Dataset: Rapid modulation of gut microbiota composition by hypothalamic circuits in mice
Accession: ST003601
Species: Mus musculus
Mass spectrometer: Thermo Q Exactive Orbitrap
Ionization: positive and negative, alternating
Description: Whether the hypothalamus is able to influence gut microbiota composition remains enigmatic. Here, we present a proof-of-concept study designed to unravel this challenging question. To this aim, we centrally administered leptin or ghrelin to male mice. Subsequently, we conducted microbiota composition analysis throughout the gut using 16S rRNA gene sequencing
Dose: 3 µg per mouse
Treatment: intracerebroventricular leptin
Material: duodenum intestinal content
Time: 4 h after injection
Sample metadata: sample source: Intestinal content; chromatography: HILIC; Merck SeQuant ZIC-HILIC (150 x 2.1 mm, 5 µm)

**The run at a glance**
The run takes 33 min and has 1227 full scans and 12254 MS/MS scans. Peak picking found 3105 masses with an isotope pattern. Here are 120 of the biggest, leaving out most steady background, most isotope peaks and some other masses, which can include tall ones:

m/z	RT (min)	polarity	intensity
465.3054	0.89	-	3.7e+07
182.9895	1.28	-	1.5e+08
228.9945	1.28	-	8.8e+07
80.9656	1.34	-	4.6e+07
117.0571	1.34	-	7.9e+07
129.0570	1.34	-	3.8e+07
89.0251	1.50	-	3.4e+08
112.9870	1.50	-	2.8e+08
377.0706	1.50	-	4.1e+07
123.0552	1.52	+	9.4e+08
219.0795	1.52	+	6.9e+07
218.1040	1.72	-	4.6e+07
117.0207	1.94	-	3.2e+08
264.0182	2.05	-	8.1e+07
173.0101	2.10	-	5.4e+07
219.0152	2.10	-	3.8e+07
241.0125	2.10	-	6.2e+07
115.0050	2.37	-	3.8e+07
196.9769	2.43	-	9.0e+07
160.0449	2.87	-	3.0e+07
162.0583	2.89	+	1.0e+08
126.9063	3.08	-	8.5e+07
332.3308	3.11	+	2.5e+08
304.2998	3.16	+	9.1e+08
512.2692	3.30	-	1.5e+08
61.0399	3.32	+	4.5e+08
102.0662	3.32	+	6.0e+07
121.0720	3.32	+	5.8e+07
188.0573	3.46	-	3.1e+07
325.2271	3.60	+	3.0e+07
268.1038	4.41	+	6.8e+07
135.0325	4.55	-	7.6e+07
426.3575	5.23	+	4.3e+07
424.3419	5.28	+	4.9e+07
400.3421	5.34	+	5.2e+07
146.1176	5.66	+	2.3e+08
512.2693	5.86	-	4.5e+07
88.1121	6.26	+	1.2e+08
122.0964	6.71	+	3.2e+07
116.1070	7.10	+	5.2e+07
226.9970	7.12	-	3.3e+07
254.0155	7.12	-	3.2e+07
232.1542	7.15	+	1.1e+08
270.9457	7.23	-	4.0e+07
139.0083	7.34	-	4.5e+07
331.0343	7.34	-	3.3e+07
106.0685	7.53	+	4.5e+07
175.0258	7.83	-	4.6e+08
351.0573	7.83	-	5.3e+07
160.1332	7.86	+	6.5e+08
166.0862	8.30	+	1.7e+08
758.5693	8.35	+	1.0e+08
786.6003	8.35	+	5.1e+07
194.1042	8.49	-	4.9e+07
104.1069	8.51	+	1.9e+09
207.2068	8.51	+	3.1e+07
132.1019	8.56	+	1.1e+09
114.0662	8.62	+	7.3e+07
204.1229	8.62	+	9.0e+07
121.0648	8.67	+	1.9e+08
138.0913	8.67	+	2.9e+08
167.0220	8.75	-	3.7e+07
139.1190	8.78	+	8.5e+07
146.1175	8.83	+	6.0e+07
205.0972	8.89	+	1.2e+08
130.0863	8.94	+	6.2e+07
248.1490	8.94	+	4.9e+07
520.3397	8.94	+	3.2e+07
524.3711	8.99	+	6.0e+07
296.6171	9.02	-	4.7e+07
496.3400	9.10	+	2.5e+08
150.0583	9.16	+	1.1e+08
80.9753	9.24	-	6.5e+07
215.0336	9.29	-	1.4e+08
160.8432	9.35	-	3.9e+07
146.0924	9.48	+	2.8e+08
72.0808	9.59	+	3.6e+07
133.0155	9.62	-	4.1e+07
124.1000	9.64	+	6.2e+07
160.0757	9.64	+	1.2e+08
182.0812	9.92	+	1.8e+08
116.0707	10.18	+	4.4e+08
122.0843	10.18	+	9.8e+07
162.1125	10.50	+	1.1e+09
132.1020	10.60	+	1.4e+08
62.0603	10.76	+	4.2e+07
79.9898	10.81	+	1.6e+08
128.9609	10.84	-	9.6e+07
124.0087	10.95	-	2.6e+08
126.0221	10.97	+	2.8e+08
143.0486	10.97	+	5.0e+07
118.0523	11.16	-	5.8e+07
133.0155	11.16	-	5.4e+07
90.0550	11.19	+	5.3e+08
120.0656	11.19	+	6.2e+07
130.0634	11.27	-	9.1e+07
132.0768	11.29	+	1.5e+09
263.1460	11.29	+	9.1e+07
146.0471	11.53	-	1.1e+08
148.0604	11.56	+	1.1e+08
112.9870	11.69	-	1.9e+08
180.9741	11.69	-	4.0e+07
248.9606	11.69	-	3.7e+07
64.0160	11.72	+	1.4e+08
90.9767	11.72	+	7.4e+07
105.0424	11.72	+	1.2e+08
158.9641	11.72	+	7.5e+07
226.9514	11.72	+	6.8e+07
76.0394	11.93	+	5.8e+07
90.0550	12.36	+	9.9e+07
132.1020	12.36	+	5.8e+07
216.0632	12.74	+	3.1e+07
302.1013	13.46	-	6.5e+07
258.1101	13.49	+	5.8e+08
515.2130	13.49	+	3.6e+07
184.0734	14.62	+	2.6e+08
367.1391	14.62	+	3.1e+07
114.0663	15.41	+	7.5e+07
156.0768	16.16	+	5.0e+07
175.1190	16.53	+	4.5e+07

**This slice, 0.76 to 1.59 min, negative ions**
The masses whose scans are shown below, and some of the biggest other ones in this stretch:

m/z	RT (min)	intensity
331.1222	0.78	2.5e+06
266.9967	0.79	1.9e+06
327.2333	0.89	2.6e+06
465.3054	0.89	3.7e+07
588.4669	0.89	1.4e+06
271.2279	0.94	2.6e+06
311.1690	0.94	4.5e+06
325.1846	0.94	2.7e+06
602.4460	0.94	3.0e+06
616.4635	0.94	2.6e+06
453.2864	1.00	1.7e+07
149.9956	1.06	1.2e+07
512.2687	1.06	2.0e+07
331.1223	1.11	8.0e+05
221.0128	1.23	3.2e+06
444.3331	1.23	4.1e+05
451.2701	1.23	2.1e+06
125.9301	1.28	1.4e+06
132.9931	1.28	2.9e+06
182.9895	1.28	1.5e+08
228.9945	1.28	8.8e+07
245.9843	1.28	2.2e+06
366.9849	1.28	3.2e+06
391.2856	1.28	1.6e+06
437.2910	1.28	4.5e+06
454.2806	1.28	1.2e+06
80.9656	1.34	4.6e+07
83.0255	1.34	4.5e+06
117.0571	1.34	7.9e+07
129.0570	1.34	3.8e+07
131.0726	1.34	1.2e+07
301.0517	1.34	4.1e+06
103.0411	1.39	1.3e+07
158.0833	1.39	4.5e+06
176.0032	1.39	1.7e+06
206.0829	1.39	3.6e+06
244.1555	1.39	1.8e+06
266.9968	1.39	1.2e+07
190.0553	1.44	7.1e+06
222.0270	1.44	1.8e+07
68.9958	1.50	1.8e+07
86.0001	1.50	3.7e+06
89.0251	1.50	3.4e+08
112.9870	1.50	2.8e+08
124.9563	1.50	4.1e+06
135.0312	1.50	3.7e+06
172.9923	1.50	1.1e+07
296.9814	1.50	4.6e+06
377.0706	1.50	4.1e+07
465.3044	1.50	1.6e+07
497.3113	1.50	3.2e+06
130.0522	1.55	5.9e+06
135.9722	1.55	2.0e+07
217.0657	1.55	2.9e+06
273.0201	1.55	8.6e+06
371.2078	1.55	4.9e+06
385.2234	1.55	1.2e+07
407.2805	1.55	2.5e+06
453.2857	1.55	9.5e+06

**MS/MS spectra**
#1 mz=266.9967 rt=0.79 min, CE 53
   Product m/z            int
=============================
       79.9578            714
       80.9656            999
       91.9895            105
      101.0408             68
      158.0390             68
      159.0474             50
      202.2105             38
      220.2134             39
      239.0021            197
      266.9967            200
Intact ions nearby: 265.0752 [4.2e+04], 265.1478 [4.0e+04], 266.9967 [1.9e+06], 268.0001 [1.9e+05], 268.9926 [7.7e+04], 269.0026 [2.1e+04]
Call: Likely formula C11H8O6S ([M-H]-, ion C11H7O6S-). Confidence 0.99. Likely class: Naphthalenes.
Assigned peaks:
80.9656 = HO3S-
239.0021 = C10H7O5S-
266.9967 = C11H7O6S- (precursor)

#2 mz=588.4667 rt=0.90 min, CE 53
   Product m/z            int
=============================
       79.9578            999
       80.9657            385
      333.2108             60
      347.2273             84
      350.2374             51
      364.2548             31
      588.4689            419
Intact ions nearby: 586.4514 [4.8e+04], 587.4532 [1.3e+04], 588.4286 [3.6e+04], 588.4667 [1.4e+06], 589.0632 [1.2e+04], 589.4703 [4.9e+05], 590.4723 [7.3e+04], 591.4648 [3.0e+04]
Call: Likely formula C33H67NO5S ([M-H]-, ion C33H66NO5S-). Confidence 0.98.
Assigned peaks:
80.9657 = HO3S-
333.2108 = C17H33O4S-
347.2273 = C18H35O4S-
350.2374 = C17H36NO4S-
588.4689 = C33H66NO5S- (precursor)
Structure candidates for C33H67NO5S [M-H]-, most likely first:
3-hydroxy-2-(pentadecanoylamino)octadecane-1-sulfonic acid, CCCCCCCCCCCCCCCC(O)C(CS(=O)(=O)O)NC(=O)CCCCCCCCCCCCCC 7%
2-(hexadecanoylamino)-3-hydroxyheptadecane-1-sulfonic acid, CCCCCCCCCCCCCCCC(=O)NC(CS(=O)(=O)O)C(O)CCCCCCCCCCCCCC 4%
other 89%

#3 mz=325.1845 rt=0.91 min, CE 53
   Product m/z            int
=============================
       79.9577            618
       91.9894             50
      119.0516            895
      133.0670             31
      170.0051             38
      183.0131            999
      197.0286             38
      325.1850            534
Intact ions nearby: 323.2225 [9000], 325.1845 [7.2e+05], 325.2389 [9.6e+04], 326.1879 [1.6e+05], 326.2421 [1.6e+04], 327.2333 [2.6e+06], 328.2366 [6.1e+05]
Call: Likely formula C18H30O3S ([M-H]-, ion C18H29O3S-). Confidence 0.98.
Assigned peaks:
183.0131 = C8H7O3S-
325.1850 = C18H29O3S- (precursor)
Structure candidates for C18H30O3S [M-H]-, most likely first:
4-dodecan-3-ylbenzenesulfonic acid, CCCCCCCCCC(CC)c1ccc(S(=O)(=O)O)cc1 14%
2-dodecan-3-ylbenzenesulfonic acid, CCCCCCCCCC(CC)c1ccccc1S(=O)(=O)O 5%
4-dodecan-2-ylbenzenesulfonic acid, CCCCCCCCCCC(C)c1ccc(S(=O)(=O)O)cc1 5%
other 76%

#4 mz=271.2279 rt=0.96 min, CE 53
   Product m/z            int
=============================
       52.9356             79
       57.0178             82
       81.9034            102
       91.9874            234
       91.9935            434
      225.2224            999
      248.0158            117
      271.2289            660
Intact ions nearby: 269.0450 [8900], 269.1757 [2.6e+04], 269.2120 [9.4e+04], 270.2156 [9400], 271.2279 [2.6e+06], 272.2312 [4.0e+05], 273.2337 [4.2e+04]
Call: The ion is C16H31O3-. Confidence 1.00.
Assigned peaks:
225.2224 = C15H29O-
271.2289 = C16H31O3- (precursor)

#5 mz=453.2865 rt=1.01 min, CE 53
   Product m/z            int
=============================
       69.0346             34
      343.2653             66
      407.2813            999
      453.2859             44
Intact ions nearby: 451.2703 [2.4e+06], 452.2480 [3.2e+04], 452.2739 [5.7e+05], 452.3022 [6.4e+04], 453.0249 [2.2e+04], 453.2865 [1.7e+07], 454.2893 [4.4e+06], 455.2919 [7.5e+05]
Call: cholic acid, C24H40O5, [M+HCOO]-, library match (level 2). SMILES C1C2C(C(O)CC3CC(O)CCC32C)C2CCC(C(C)CCC(=O)O)C2(C)C1O.
Assigned peaks:
69.0346 = C4H5O-
343.2653 = C23H35O2-
407.2813 = C24H39O5-
453.2859 = C25H41O7- (precursor)

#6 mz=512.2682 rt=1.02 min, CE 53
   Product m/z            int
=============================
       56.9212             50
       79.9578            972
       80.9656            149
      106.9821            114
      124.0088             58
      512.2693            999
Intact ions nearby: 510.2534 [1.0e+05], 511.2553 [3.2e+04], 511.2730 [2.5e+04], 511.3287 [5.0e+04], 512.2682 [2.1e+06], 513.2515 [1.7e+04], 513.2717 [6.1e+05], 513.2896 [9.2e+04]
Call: Likely formula C26H43NO7S ([M-H]-, ion C26H42NO7S-). Confidence 0.99.
Assigned peaks:
80.9656 = HO3S-
512.2693 = C26H42NO7S- (precursor)
Structure candidates for C26H43NO7S [M-H]-, most likely first:
CC(C=CC(=O)NCCS(=O)(=O)O)C1CCC2C3C(O)C(O)C4CC(O)CCC4(C)C3CCC12C 9%
CC(CCC(=O)NCCS(=O)(=O)O)C1CCC2C3C(O)C=C4CC(O)CCC4(C)C3CC(O)C12C (in silico) 4%
other 87%

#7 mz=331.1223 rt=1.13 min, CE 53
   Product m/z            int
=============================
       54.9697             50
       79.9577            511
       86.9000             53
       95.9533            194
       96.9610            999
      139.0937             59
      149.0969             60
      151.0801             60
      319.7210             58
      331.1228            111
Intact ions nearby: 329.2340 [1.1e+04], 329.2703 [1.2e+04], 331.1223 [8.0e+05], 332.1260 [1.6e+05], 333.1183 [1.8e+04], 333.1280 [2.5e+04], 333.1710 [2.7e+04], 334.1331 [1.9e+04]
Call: Likely formula C15H24O6S ([M-H]-, ion C15H23O6S-). Confidence 0.93.
Assigned peaks:
96.9610 = HO4S-
149.0969 = C10H13O-
151.0801 = C6H15O2S-
331.1228 = C15H23O6S- (precursor)

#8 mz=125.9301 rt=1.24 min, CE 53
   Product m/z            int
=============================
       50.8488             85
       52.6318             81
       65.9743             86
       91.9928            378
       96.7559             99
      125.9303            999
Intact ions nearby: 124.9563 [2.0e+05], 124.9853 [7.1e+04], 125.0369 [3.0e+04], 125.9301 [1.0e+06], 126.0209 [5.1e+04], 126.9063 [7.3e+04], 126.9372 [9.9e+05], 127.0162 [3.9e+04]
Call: Likely inorganic or metal-containing ion. A better scan would help confirm this. Confidence 0.78.

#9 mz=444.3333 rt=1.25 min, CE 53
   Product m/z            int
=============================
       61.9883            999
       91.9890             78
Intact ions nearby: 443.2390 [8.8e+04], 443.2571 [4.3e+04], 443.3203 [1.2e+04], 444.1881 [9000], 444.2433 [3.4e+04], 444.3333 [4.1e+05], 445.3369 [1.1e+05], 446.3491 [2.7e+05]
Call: Ion formula probably C24H46NO6-. Confidence 0.53.

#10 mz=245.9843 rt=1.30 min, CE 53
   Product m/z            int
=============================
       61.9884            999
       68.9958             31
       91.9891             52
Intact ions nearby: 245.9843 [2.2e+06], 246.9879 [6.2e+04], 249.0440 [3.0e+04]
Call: Formula candidates: C4H9NO7PS-, score 0.18. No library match.

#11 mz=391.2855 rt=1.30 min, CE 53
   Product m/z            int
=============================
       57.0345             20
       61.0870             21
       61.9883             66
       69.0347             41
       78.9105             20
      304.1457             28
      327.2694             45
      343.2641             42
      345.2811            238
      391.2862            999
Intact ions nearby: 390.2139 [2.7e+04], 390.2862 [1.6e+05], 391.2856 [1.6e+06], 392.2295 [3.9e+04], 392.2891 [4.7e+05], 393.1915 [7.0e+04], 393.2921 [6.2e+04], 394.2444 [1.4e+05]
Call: The ion is C24H39O4-. Confidence 1.00.
Assigned peaks:
57.0345 = C3H5O-
69.0347 = C4H5O-
327.2694 = C23H35O-
343.2641 = C23H35O2-
345.2811 = C23H37O2-
391.2862 = C24H39O4- (precursor)

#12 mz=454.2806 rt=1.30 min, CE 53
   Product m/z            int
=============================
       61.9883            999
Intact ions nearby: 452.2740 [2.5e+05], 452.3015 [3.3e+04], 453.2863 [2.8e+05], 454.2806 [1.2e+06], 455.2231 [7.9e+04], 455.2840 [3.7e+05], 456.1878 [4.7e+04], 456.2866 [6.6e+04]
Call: Elutes with scan 11, and together they fit one molecule, C24H40O4, as [M-H]- there and [M+NO3]- here. That would make the ion C24H40NO7-.

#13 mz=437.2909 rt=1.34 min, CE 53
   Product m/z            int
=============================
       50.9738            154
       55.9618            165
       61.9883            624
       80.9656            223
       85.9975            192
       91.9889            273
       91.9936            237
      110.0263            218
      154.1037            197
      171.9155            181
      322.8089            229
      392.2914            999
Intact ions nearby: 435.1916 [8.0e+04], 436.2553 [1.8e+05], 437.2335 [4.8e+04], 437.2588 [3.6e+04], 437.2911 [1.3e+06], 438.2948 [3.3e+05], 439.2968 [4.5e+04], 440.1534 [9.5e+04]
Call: Elutes with scan 11, and together they fit one molecule, C24H40O4, as [M-H]- there and [M+HCOO]- here. The ion is then C25H41O6-.

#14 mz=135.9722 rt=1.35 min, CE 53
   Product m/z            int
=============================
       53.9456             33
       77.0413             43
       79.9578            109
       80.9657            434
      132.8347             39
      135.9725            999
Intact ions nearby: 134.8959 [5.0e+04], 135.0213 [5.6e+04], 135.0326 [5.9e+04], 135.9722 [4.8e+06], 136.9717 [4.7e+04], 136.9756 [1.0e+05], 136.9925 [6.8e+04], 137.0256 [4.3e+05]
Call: Likely inorganic or metal-containing ion. Confidence 0.65.

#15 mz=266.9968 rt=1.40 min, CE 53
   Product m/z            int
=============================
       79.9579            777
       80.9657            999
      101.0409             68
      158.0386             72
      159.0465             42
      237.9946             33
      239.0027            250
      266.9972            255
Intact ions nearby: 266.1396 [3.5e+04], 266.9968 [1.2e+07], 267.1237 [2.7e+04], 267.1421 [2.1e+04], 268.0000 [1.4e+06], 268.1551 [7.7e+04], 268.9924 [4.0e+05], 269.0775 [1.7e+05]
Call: Likely formula C11H8O6S ([M-H]-, ion C11H7O6S-). Confidence 0.99.
Assigned peaks:
80.9657 = HO3S-
239.0027 = C10H7O5S-
266.9972 = C11H7O6S- (precursor)

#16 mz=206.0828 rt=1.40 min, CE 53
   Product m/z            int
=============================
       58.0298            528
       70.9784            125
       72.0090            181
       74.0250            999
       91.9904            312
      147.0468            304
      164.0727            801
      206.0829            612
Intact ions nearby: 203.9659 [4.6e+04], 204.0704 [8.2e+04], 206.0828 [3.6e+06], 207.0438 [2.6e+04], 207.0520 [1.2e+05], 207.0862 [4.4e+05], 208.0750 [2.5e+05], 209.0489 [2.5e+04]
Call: C11H13NO3, seen as [M-H]-; assigned to N-acetylphenylalanine, CC(=O)NC(Cc1ccccc1)C(=O)O. Confidence 0.97. Likely class: Carboxylic acids and derivatives.
Assigned peaks:
58.0298 = C2H4NO-
72.0090 = C2H2NO2-
74.0250 = C2H4NO2- glycinate
164.0727 = C9H10NO2-
206.0829 = C11H12NO3- (precursor)
Structure candidates for C11H13NO3 [M-H]-, most likely first:
N-acetylphenylalanine, CC(=O)NC(Cc1ccccc1)C(=O)O 97%
other 3%

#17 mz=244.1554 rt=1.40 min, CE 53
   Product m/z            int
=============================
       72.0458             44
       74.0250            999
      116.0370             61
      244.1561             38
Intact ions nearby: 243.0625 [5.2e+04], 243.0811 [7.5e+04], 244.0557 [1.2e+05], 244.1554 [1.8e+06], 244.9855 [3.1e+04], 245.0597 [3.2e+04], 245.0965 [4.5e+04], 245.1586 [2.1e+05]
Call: Likely formula C12H23NO4 ([M-H]-, ion C12H22NO4-). Confidence 0.87. Likely class: Carboxylic acids and derivatives.
Assigned peaks:
72.0458 = C3H6NO-
74.0250 = C2H4NO2-
244.1561 = C12H22NO4- (precursor)

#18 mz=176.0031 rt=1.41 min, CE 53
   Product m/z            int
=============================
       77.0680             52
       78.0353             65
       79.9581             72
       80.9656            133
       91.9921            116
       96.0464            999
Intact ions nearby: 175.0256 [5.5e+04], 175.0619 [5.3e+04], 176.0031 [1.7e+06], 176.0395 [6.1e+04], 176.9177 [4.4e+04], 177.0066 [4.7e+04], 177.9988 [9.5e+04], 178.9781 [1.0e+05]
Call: Precursor loses SO3 to 96.0464. Fragments with one fitting formula: 78.0353 C5H4N-. Formula: undetermined. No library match.

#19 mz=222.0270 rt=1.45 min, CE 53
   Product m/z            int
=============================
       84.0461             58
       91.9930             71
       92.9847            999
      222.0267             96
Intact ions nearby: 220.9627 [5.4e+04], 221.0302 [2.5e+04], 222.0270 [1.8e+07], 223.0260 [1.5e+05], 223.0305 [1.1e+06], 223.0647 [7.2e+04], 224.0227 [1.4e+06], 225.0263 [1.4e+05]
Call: Likely formula C7H13NO3S2 ([M-H]-, ion C7H12NO3S2-). Confidence 0.83.
Assigned peaks:
84.0461 = C4H6NO-
92.9847 = C2H5S2-
222.0267 = C7H12NO3S2- (precursor)
Structure candidates for C7H13NO3S2 [M-H]-, most likely first:
2-acetamido-3-(methylsulfanylmethylsulfanyl)propanoic acid, CSCSCC(NC(C)=O)C(=O)O 48%
CCSSCC(NC(C)=O)C(=O)O (in silico) 3%
other 49%

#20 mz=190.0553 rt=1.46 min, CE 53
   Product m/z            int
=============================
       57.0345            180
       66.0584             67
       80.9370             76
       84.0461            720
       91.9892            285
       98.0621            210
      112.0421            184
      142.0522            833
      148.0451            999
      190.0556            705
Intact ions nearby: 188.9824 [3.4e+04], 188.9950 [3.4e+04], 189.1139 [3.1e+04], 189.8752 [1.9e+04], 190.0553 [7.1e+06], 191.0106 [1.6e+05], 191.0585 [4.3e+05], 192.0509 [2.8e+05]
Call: Precursor loses C2H2O to 148.0451, CH4S to 142.0522. Fragments with one fitting formula: 57.0345 C3H5O-. Formula: undetermined. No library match.

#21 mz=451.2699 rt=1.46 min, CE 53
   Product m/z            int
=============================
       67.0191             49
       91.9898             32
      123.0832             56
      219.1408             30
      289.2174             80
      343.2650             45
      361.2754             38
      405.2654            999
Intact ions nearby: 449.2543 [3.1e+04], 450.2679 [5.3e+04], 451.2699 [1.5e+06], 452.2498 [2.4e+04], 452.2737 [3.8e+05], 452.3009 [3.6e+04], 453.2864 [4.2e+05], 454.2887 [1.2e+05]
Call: The ion is C25H39O7-. Confidence 1.00. Likely class: Steroids and steroid derivatives.
Assigned peaks:
67.0191 = C4H3O-
289.2174 = C19H29O2-
343.2650 = C23H35O2-
405.2654 = C24H37O5-

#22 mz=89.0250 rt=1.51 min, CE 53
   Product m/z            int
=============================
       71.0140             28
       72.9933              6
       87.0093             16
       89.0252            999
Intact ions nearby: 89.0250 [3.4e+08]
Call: Likely formula C3H6O3 ([M-H]-, ion C3H5O3-). Confidence 0.84.
Assigned peaks:
71.0140 = C3H3O2-
72.9933 = C2HO3-
89.0252 = C3H5O3- (precursor)
Structure candidates for C3H6O3 [M-H]-, most likely first:
Lactic acid, CC(O)C(=O)O 24%
1,1-dihydroxypropan-2-one, CC(=O)C(O)O 8%
Dihydroxyacetone, O=C(CO)CO 6%
prop-2-ene-1,1,2-triol, C=C(O)C(O)O 5%
3,3-dihydroxypropanal, O=CCC(O)O 4%
other 53%

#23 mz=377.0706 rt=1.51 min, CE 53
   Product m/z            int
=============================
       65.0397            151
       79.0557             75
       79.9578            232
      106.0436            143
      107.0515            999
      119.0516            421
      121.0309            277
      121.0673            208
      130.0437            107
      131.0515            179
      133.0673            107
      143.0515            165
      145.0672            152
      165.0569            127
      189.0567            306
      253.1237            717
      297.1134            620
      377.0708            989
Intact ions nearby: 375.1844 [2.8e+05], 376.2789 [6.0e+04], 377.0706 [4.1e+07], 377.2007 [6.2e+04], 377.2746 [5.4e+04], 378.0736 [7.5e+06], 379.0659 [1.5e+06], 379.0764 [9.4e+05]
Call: Likely formula C18H18O7S ([M-H]-, ion C18H17O7S-).

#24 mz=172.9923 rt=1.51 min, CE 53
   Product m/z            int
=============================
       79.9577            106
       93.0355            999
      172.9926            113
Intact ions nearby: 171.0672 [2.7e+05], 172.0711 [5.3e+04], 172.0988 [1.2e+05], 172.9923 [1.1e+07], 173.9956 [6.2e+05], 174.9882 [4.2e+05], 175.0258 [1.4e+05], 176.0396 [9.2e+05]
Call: Likely formula C6H6O4S ([M-H]-, ion C6H5O4S-). Confidence 0.87.
Assigned peaks:
93.0355 = C6H5O-
172.9926 = C6H5O4S- (precursor)
Structure candidates for C6H6O4S [M-H]-, most likely first:
O-phenolsulfonic acid, O=S(=O)(O)c1ccccc1O 20%
Phenylsulfate, O=S(=O)(O)Oc1ccccc1 18%
Phenolsulfonic acid, O=S(=O)(O)c1ccc(O)cc1 9%
m-Phenolsulfonic acid, O=S(=O)(O)c1cccc(O)c1 9%
4-oxocyclohexa-1,5-diene-1-sulfonic acid, O=C1C=CC(S(=O)(=O)O)=CC1 8%
other 36%

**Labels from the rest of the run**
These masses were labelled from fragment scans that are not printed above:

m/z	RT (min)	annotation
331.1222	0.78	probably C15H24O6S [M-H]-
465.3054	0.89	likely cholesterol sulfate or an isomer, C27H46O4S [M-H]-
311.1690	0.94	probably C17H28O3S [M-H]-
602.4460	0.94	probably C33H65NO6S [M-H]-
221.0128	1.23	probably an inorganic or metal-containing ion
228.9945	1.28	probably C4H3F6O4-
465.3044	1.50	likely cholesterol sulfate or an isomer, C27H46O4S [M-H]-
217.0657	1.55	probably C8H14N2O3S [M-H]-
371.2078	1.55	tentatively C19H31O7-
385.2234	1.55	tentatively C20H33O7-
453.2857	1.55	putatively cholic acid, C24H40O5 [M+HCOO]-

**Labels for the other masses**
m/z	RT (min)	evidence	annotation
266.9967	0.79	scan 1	probably C11H8O6S [M-H]-
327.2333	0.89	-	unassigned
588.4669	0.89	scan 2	probably C33H67NO5S [M-H]-
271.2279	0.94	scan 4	C16H31O3-
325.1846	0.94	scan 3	probably C18H30O3S [M-H]-
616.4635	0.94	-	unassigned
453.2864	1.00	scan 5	putatively cholic acid, C24H40O5 [M+HCOO]-
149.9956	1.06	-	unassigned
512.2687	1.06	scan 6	probably C26H43NO7S [M-H]-
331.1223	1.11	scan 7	probably C15H24O6S [M-H]-
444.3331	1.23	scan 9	tentatively C24H46NO6-
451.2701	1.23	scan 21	C25H39O7-
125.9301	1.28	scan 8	probably an inorganic or metal-containing ion
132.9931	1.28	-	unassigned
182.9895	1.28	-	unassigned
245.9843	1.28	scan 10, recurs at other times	unassigned (perhaps background, or a peak's tail)
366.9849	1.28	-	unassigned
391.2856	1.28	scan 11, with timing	probably [M-H]- of the molecule that gives 437.2910 (C24H40O4)
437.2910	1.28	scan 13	probably C25H41O6- (the spectrum may be mixed), which with 391.2856 and 454.2806 fits [M+HCOO]- of C24H40O4
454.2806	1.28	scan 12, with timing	probably [M+NO3]- of the molecule that gives 437.2910 (C24H40O4)
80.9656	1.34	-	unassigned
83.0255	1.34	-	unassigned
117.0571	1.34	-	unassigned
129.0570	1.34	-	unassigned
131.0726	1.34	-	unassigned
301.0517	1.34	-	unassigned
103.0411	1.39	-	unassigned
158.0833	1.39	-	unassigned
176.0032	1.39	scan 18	unassigned
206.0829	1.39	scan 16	N-acetylphenylalanine, C11H13NO3 [M-H]-
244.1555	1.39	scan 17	probably C12H23NO4 [M-H]-
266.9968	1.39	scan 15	probably C11H8O6S [M-H]-
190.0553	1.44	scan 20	unassigned
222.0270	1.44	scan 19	probably C7H13NO3S2 [M-H]-
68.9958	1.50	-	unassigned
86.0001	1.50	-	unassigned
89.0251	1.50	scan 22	probably C3H6O3 [M-H]-
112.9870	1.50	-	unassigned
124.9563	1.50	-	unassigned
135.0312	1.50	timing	probably [M+HCOO]- of the molecule that gives 89.0251 (C3H6O3)
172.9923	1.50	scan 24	probably C6H6O4S [M-H]-
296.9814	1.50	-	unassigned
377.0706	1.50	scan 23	probably C18H18O7S [M-H]-
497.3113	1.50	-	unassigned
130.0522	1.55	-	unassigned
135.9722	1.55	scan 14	probably an inorganic or metal-containing ion
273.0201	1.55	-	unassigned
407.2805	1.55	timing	probably [M-H]- of the molecule that gives 453.2857 (putatively cholic acid)

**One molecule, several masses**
- At 1.28 min, 3 masses probably come from one molecule, C24H40O4: 437.2910 [M+HCOO]-, 391.2856 [M-H]- and 454.2806 [M+NO3]-.
- At 1.50 min, 2 masses probably come from one molecule, C3H6O3: 89.0251 [M-H]- and 135.0312 [M+HCOO]-.
- At 1.55 min, 2 masses probably come from one molecule, putatively cholic acid (C24H40O5): 453.2857 [M+HCOO]- and 407.2805 [M-H]-.